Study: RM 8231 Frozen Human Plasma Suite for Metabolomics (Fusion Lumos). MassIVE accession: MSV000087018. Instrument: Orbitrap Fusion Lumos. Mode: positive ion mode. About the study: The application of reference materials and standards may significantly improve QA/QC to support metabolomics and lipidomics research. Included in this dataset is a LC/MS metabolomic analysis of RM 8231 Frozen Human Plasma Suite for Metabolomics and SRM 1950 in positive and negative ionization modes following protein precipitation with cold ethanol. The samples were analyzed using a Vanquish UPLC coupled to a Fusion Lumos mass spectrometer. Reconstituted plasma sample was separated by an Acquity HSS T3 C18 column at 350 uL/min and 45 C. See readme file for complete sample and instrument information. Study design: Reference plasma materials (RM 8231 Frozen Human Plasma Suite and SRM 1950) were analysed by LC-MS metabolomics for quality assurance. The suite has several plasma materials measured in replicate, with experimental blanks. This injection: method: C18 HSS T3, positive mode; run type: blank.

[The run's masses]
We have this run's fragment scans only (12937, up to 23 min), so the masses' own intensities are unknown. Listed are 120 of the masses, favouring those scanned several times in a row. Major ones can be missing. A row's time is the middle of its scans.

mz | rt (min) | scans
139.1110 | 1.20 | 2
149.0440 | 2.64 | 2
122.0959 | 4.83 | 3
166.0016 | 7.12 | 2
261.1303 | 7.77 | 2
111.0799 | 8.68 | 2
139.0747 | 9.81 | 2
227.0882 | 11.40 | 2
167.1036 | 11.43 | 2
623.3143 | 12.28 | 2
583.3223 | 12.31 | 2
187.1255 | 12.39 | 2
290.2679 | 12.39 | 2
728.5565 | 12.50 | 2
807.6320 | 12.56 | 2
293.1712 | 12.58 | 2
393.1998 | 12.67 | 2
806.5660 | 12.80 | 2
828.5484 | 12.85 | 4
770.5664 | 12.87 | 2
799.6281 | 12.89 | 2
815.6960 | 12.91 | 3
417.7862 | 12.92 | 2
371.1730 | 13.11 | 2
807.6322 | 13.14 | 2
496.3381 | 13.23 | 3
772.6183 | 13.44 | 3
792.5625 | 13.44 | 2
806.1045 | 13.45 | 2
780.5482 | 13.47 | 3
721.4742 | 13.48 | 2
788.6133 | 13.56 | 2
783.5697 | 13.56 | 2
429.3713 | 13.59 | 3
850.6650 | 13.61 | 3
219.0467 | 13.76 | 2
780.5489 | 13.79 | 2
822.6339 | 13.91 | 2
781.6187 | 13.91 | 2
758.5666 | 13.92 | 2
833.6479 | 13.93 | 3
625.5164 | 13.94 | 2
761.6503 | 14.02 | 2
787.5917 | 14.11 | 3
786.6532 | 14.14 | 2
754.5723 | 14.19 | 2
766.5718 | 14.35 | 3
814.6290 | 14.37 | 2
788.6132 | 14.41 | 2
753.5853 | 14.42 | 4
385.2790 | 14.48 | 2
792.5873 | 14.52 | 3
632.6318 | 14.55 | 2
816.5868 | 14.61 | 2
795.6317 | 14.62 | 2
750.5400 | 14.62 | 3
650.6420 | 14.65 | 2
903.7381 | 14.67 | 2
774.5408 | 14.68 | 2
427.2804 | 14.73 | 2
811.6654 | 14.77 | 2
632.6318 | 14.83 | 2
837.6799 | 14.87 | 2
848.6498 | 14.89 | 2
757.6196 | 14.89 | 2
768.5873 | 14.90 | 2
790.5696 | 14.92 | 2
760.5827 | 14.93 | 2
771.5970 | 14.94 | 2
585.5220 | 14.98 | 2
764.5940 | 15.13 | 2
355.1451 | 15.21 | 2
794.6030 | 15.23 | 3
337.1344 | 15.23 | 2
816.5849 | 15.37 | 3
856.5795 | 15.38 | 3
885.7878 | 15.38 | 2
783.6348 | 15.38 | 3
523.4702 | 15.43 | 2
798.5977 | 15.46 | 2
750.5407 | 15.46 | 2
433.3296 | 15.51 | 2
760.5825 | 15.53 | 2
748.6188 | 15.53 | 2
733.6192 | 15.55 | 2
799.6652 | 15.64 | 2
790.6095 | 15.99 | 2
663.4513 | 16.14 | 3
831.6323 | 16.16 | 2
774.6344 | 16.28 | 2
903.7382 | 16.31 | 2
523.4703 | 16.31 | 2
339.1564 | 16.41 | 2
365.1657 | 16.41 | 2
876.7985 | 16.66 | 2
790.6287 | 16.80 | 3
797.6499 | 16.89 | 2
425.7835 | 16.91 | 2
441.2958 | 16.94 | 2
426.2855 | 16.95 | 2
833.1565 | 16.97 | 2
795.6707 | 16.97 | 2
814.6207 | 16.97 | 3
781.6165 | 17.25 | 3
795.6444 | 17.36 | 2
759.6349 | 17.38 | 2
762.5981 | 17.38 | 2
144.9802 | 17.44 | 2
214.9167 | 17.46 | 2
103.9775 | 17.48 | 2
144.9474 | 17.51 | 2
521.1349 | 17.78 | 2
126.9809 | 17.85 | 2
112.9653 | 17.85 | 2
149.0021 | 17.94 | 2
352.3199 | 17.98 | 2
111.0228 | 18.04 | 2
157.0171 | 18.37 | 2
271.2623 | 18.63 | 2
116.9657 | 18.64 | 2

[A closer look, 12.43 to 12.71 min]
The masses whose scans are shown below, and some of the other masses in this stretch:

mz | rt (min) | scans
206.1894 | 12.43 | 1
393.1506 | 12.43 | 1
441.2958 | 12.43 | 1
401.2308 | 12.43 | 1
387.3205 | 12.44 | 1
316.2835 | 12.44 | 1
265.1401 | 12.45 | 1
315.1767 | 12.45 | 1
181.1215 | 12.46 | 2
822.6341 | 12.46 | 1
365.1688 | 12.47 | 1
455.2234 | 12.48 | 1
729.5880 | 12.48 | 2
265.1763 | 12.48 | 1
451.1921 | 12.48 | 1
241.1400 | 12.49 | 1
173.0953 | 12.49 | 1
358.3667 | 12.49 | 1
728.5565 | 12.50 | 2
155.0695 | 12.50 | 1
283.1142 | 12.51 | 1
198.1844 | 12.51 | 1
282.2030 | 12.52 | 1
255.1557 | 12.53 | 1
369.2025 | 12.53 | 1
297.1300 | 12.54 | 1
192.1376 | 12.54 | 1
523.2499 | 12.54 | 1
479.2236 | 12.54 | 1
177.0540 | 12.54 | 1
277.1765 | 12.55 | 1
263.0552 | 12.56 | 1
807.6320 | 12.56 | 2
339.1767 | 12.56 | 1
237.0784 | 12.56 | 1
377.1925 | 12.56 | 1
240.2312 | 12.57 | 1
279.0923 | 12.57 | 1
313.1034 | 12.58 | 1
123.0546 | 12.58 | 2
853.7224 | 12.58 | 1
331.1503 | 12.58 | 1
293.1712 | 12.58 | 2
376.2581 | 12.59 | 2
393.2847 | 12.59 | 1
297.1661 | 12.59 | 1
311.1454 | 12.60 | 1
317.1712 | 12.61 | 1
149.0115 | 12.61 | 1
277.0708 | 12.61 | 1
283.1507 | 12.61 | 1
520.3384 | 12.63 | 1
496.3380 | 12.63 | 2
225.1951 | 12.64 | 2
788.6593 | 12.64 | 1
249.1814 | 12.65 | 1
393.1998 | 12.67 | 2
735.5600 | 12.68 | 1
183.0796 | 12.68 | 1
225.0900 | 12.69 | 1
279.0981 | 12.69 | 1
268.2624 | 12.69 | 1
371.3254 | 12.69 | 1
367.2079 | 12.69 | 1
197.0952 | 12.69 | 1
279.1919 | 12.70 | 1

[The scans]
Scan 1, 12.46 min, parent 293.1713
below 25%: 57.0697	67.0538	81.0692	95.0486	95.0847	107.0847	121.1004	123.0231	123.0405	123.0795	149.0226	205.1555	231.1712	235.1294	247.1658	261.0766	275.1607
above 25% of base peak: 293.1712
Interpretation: Ion C15H26NaO4+, likely [M+Na]+ of C15H26O4; structure open. Confidence 0.74.
Peak formulas, by exact mass:
- 57.0697 = C4H9+
- 67.0538 = C5H7+
- 81.0692 = C6H9+
- 95.0486 = C6H7O+ (loss of C9H19NaO3)
- 95.0847 = C7H11+ (loss of C8H15NaO4)
- 107.0847 = C8H11+ (loss of C7H15NaO4)
- 121.1004 = C9H13+ (loss of C6H13NaO4)
- 123.0405 = C5H8NaO2+ (loss of C10H18O2)
- 123.0795 = C8H11O+ (loss of C7H15NaO3)
- 205.1555 = C12H22NaO+ (loss of C3H4O3)
- 231.1712 = C14H24NaO+ (loss of CH2O3)
- 235.1294 = C12H20NaO3+ (loss of C3H6O)
- 247.1658 = C14H24NaO2+ (loss of CH2O2)
- 293.1712 = C15H26NaO4+ (precursor)

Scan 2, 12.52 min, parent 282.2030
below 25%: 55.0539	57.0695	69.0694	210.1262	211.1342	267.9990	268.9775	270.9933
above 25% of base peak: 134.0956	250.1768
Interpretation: Neutral losses: CH4O to 250.1768. Fragments with one fitting formula: 57.0695 C4H9+.

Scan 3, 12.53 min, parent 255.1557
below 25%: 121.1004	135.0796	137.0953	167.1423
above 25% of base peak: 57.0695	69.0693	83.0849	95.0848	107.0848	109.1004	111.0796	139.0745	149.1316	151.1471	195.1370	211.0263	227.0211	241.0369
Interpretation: Fragments with one fitting formula: 83.0849 C6H11+, 69.0693 C5H9+, 57.0695 C4H9+.

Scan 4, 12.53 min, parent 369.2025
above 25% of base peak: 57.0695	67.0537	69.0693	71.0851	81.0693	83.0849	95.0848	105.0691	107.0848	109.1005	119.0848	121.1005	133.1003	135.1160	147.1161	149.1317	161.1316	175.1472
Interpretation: Tentative composition C21H30NaO4+. This scan alone may not settle the call. Confidence 0.85.
Peak formulas, by exact mass:
- 57.0695 = C4H9+
- 67.0537 = C5H7+
- 69.0693 = C5H9+
- 71.0851 = C5H11+
- 81.0693 = C6H9+
- 83.0849 = C6H11+
- 95.0848 = C7H11+
- 105.0691 = C8H9+
- 107.0848 = C8H11+
- 109.1005 = C8H13+
- 119.0848 = C9H11+
- 121.1005 = C9H13+
- 133.1003 = C10H13+
- 135.1160 = C10H15+
- 147.1161 = C11H15+
- 149.1317 = C11H17+
- 161.1316 = C12H17+
- 175.1472 = C13H19+ (loss of C8H11NaO4)
Ranked candidates for C21H30O4 [M+Na]+:
- Algestone, CC(=O)C1(O)C(O)CC2C3CCC4=CC(=O)CCC4(C)C3CCC21C: 15%
- none of these: 85%

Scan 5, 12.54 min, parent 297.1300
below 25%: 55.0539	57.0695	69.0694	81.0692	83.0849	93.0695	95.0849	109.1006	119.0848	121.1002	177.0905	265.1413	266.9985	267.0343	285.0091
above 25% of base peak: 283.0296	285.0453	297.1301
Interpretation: Tentative composition C13H22NaO6+. The call may need more than this one scan.

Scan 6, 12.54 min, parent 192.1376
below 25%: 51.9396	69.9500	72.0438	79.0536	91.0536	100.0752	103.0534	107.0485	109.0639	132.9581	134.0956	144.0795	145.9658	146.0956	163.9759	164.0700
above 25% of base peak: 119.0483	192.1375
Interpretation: [M+H]+ of C12H17NO, probably DEET, CCN(CC)C(=O)c1cccc(C)c1. Confidence 0.89. Likely class: Benzene and substituted derivatives.
Peak formulas, by exact mass:
- 72.0438 = C3H6NO+ (loss of C9H12)
- 79.0536 = C6H7+ (loss of C6H11NO)
- 91.0536 = C7H7+ (*c1cccc(C)c1)
- 100.0752 = C5H10NO+ (*C(=O)N(CC)CC)
- 103.0534 = C8H7+ (loss of C4H11NO)
- 107.0485 = C7H7O+ (loss of C5H11N)
- 109.0639 = C7H9O+ (loss of C5H9N)
- 119.0483 = C8H7O+ (*C(=O)c1cccc(C)c1)
- 134.0956 = C9H12N+ (loss of C3H6O)
- 144.0795 = C10H10N+
- 146.0956 = C10H12N+ (loss of C2H6O)
- 192.1375 = C12H18NO+ (precursor)
Ranked candidates for C12H17NO [M+H]+:
- DEET, CCN(CC)C(=O)c1cccc(C)c1: 89%
- none of these: 11%

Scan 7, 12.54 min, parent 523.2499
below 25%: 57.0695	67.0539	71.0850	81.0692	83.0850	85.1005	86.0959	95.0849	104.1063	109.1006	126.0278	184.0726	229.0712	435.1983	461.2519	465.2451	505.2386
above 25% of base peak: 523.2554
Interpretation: Neutral losses: H2O to 505.2386. Fragments with one fitting formula: 109.1006 C8H13+, 104.1063 C5H14NO+, 95.0849 C7H11+, 86.0959 C5H12N+, 85.1005 C6H13+, 83.0850 C6H11+, 81.0692 C6H9+, 71.0850 C5H11+, 67.0539 C5H7+, 57.0695 C4H9+.

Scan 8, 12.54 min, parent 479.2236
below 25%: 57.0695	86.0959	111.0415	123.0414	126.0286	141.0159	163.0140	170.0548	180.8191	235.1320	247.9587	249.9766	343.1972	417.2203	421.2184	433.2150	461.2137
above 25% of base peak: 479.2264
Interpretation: Fragments with one fitting formula: 170.0548 C6H8N3O3+, 86.0959 C5H12N+, 57.0695 C4H9+.

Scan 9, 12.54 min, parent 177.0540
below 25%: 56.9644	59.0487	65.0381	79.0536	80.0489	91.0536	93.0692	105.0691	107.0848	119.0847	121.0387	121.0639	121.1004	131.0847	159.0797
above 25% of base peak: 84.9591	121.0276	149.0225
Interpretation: Ion C10H9O3+, likely [M+H]+ of C10H8O3; structure open. Confidence 0.74.
Peak formulas, by exact mass:
- 65.0381 = C5H5+ (loss of C5H4O3)
- 79.0536 = C6H7+ (loss of C4H2O3)
- 91.0536 = C7H7+ (loss of C3H2O3)
- 93.0692 = C7H9+ (loss of C3O3)
- 105.0691 = C8H9+ (loss of C2O3)
- 121.0276 = C7H5O2+ (loss of C3H4O)
- 121.0639 = C8H9O+ (loss of C2O2)
- 149.0225 = C8H5O3+ (loss of C2H4)

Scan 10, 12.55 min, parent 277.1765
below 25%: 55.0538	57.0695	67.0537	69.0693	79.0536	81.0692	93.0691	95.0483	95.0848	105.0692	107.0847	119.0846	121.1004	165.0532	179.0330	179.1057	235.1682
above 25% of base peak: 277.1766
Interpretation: Fragments with one fitting formula: 121.1004 C9H13+, 107.0847 C8H11+, 95.0848 C7H11+, 95.0483 C6H7O+, 93.0691 C7H9+, 81.0692 C6H9+, 79.0536 C6H7+, 69.0693 C5H9+, 67.0537 C5H7+, 57.0695 C4H9+, 55.0538 C4H7+.

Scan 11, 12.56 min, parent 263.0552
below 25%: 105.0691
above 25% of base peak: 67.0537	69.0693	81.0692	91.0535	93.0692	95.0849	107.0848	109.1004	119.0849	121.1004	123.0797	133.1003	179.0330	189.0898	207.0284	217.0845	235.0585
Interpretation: Neutral losses: CO to 235.0585. Fragments with one fitting formula: 105.0691 C8H9+, 93.0692 C7H9+, 91.0535 C7H7+, 67.0537 C5H7+.

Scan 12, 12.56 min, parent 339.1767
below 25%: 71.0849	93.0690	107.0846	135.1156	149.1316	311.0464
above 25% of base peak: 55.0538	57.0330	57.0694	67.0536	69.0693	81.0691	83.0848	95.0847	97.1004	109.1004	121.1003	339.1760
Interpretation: Fragments with one fitting formula: 149.1316 C11H17+, 135.1156 C10H15+, 121.1003 C9H13+, 109.1004 C8H13+, 107.0846 C8H11+, 97.1004 C7H13+, 95.0847 C7H11+, 93.0690 C7H9+, 83.0848 C6H11+, 81.0691 C6H9+, 71.0849 C5H11+, 69.0693 C5H9+, 67.0536 C5H7+, 57.0694 C4H9+, 57.0330 C3H5O+, 55.0538 C4H7+. Tentative formulas, best first: C16H28NaO6+, score 0.20; C22H27OS+, score 0.14.

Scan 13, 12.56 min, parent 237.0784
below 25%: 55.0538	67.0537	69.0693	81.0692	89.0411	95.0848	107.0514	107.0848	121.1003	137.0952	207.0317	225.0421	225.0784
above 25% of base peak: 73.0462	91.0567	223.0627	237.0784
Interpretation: Reads as siloxane background ion. Confidence 0.95.

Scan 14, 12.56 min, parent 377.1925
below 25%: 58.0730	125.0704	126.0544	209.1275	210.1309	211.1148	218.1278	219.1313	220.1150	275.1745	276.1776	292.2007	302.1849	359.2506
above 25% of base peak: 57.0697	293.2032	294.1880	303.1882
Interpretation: Fragments with one fitting formula: 126.0544 C6H8NO2+, 57.0697 C4H9+.

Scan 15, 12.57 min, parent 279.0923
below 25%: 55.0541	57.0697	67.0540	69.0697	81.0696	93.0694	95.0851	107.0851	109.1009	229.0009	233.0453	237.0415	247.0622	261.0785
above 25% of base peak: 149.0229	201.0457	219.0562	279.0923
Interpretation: Tentative composition C18H16OP+.

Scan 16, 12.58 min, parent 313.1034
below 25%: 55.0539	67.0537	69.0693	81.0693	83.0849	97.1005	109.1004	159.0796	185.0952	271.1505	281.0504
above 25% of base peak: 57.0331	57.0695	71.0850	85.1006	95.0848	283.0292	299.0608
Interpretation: Fragments with one fitting formula: 109.1004 C8H13+, 97.1005 C7H13+, 95.0848 C7H11+, 85.1006 C6H13+, 83.0849 C6H11+, 81.0693 C6H9+, 71.0850 C5H11+, 69.0693 C5H9+, 67.0537 C5H7+, 57.0695 C4H9+, 57.0331 C3H5O+, 55.0539 C4H7+.

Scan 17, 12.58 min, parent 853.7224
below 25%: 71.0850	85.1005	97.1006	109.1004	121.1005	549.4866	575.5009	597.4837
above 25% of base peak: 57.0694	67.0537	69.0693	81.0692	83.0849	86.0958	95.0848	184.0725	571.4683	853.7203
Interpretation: Fragments with one fitting formula: 121.1005 C9H13+, 109.1004 C8H13+, 97.1006 C7H13+, 95.0848 C7H11+, 86.0958 C5H12N+, 85.1005 C6H13+, 83.0849 C6H11+, 81.0692 C6H9+, 71.0850 C5H11+, 69.0693 C5H9+, 67.0537 C5H7+, 57.0694 C4H9+.

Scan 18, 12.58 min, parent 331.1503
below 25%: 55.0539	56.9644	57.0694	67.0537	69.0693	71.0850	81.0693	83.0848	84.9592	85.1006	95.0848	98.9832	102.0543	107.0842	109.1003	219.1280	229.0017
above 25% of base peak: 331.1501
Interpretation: Tentative composition C17H24NaO5+. Confidence 0.79.
Peak formulas, by exact mass:
- 55.0539 = C4H7+
- 57.0694 = C4H9+
- 67.0537 = C5H7+
- 69.0693 = C5H9+
- 71.0850 = C5H11+
- 81.0693 = C6H9+
- 83.0848 = C6H11+
- 85.1006 = C6H13+
- 95.0848 = C7H11+
- 107.0842 = C8H11+
- 109.1003 = C8H13+
- 331.1501 = C17H24NaO5+ (precursor)
Ranked candidates for C17H24O5 [M+Na]+:
- 5-hydroxylasiodiplodin, COc1cc(O)cc2c1C(=O)OC(C)CC(O)CCCCC2: 11%
- (3R),(4S)-4-hydroxylasiodiplodin, COc1cc(O)cc2c1C(=O)OC(C)C(O)CCCCCC2: 3%
- none of these: 86%

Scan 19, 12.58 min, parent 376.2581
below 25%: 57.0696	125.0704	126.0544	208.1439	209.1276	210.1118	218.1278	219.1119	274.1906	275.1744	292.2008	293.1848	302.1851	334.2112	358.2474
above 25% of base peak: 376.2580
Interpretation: [M+H]+ of C21H33N3O3, probably CC(C)(C)C(=O)Nc1cc(NC(=O)C(C)(C)C)cc(NC(=O)C(C)(C)C)c1. Confidence 0.75. Likely class: Benzene and substituted derivatives.
Peak formulas, by exact mass:
- 57.0696 = C4H9+ (*C(C)(C)C)
- 125.0704 = C6H9N2O+
- 126.0544 = C6H8NO2+
- 209.1276 = C11H17N2O2+ (loss of C10H17NO)
- 210.1118 = C11H16NO3+ (loss of C10H18N2)
- 218.1278 = C12H16N3O+ (loss of C9H18O2)
- 219.1119 = C12H15N2O2+ (loss of C9H19NO)
- 292.2008 = C18H28O3+•
- 302.1851 = C19H26O3+•
- 358.2474 = C21H32N3O2+ (loss of H2O)
- 376.2580 = C21H34N3O3+ (precursor)
Ranked candidates for C21H33N3O3 [M+H]+:
- CC(C)(C)C(=O)Nc1cc(NC(=O)C(C)(C)C)cc(NC(=O)C(C)(C)C)c1: 75%
- none of these: 25%

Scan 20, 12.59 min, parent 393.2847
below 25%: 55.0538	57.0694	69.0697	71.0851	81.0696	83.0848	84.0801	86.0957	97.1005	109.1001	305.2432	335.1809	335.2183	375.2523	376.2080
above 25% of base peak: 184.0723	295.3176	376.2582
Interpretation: Comes out with scan 19, and together they fit one molecule, C21H33N3O3, as [M+H]+ there and [M+NH4]+ here. Going by this scan only: Fragments with one fitting formula: 109.1001 C8H13+, 97.1005 C7H13+, 86.0957 C5H12N+, 84.0801 C5H10N+, 83.0848 C6H11+, 81.0696 C6H9+, 71.0851 C5H11+, 69.0697 C5H9+, 57.0694 C4H9+, 55.0538 C4H7+.

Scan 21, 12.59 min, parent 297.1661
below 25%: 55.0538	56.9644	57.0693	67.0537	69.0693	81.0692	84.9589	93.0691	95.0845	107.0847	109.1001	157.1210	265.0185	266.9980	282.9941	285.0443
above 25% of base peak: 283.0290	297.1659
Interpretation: Tentative composition C14H26NaO5+. The call may need more than this one scan.

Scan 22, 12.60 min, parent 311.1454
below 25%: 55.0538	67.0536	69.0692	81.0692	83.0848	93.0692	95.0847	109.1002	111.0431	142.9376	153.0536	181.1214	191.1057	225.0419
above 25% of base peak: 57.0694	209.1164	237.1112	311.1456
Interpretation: Tentative composition C14H24NaO6+. The call may need more than this one scan. Confidence 0.76.
Peak formulas, by exact mass:
- 55.0538 = C4H7+
- 57.0694 = C4H9+
- 67.0536 = C5H7+
- 69.0692 = C5H9+
- 81.0692 = C6H9+
- 83.0848 = C6H11+
- 93.0692 = C7H9+
- 95.0847 = C7H11+
- 109.1002 = C8H13+
- 111.0431 = C6H7O2+
- 153.0536 = C8H9O3+
- 181.1214 = C11H17O2+ (loss of C3H7NaO4)
- 191.1057 = C12H15O2+
- 209.1164 = C12H17O3+
- 237.1112 = C13H17O4+
- 311.1456 = C14H24NaO6+ (precursor)

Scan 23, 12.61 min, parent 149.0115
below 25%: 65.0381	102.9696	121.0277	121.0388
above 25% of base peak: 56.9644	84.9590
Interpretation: Likely calcium adduct ion: CaC3H9O4+. This scan alone may not settle the call. Confidence 0.94.

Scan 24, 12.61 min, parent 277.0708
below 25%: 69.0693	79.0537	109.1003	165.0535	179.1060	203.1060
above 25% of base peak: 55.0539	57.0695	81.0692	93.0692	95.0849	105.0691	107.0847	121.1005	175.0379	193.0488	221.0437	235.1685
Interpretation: Tentative composition C14H13O6+. The call may need more than this one scan.

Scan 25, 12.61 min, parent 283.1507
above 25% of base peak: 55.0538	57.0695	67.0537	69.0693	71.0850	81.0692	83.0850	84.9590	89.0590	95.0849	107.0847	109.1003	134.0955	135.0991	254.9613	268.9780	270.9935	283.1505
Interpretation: Fragments with one fitting formula: 134.0955 C9H12N+, 109.1003 C8H13+, 107.0847 C8H11+, 95.0849 C7H11+, 89.0590 C4H9O2+, 83.0850 C6H11+, 81.0692 C6H9+, 71.0850 C5H11+, 69.0693 C5H9+, 67.0537 C5H7+, 57.0695 C4H9+, 55.0538 C4H7+.

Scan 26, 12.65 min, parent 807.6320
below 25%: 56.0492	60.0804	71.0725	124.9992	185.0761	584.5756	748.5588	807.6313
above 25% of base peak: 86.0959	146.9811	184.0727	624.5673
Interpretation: Tentative composition C45H89N2NaO6P+. Confidence 0.77.
Peak formulas, by exact mass:
- 86.0959 = C5H12N+
- 146.9811 = C2H5NaO4P+
- 624.5673 = C42H74NO2+
- 807.6313 = C45H89N2NaO6P+ (precursor)

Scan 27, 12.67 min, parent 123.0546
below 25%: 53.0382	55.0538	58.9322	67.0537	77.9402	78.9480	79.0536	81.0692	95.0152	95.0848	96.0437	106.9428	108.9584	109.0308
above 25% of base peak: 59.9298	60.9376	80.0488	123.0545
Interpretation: C6H6N2O, seen as [M+H]+; assigned to Nicotinamide, NC(=O)c1cccnc1.

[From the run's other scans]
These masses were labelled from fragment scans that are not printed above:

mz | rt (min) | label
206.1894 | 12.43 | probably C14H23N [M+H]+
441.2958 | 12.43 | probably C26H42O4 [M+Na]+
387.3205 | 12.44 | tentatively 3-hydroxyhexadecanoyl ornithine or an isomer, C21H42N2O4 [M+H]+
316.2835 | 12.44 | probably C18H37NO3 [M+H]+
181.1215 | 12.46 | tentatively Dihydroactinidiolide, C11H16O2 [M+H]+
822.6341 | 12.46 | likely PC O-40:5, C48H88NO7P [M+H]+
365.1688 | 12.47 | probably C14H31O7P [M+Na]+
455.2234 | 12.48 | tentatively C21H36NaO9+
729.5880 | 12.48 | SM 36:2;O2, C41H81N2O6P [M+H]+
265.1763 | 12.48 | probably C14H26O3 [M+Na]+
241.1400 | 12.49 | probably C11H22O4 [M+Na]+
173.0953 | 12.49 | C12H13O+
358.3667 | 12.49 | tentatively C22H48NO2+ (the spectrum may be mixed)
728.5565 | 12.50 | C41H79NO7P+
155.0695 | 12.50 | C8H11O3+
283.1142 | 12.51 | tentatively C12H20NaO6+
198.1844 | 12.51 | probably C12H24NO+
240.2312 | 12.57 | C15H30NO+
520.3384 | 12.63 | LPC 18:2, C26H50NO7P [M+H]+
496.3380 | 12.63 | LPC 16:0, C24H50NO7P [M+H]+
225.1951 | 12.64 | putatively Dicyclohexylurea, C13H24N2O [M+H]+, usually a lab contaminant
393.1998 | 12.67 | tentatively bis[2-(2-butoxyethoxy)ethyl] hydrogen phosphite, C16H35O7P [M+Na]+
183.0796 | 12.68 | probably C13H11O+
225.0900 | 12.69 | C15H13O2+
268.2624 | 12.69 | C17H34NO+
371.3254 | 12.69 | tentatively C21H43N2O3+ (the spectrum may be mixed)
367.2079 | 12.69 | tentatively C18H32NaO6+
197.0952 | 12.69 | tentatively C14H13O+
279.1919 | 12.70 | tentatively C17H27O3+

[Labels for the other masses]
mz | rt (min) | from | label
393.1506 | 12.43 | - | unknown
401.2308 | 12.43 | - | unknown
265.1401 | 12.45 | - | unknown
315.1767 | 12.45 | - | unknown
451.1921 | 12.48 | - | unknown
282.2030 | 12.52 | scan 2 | unknown
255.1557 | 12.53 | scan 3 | unknown
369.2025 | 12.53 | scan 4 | tentatively C21H30NaO4+
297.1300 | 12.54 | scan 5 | tentatively C13H22NaO6+
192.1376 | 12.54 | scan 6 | likely DEET, C12H17NO [M+H]+
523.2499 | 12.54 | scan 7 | unknown
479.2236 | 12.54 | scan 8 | unknown
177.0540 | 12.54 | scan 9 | probably C10H8O3 [M+H]+
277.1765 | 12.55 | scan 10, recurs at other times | unknown (perhaps background, or a peak's tail)
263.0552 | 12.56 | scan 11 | unknown
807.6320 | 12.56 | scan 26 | tentatively C45H89N2NaO6P+
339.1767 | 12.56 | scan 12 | unknown
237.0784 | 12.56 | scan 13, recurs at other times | probably a siloxane background ion (perhaps background, or a peak's tail)
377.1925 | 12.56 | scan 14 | unknown
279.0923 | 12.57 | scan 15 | tentatively C18H16OP+
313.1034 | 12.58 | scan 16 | unknown
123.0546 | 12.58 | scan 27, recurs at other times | likely Nicotinamide, C6H6N2O [M+H]+ (perhaps background, or a peak's tail)
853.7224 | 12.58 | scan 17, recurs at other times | unknown (perhaps background, or a peak's tail)
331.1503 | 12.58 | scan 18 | tentatively C17H24NaO5+
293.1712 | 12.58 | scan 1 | probably C15H26O4 [M+Na]+
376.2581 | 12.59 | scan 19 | likely CC(C)(C)C(=O)Nc1cc(NC(=O)C(C)(C)C)cc(NC(=O)C(C)(C)C)c1, C21H33N3O3 [M+H]+, usually a lab contaminant
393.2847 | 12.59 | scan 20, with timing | probably [M+NH4]+ of the molecule that gives 376.2581 (C21H33N3O3), usually a lab contaminant
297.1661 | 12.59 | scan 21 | tentatively C14H26NaO5+
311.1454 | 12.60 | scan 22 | tentatively C14H24NaO6+
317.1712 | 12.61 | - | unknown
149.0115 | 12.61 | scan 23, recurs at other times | probably a calcium adduct ion (perhaps background, or a peak's tail)
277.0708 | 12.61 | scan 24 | tentatively C14H13O6+
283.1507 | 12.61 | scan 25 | unknown
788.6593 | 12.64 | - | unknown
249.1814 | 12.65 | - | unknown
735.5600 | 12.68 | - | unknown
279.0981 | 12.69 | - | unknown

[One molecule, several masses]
- At 12.59 min, 2 masses probably come from one molecule, likely CC(C)(C)C(=O)Nc1cc(NC(=O)C(C)(C)C)cc(NC(=O)C(C)(C)C)c1 (C21H33N3O3), usually a lab contaminant: 376.2581 [M+H]+ and 393.2847 [M+NH4]+.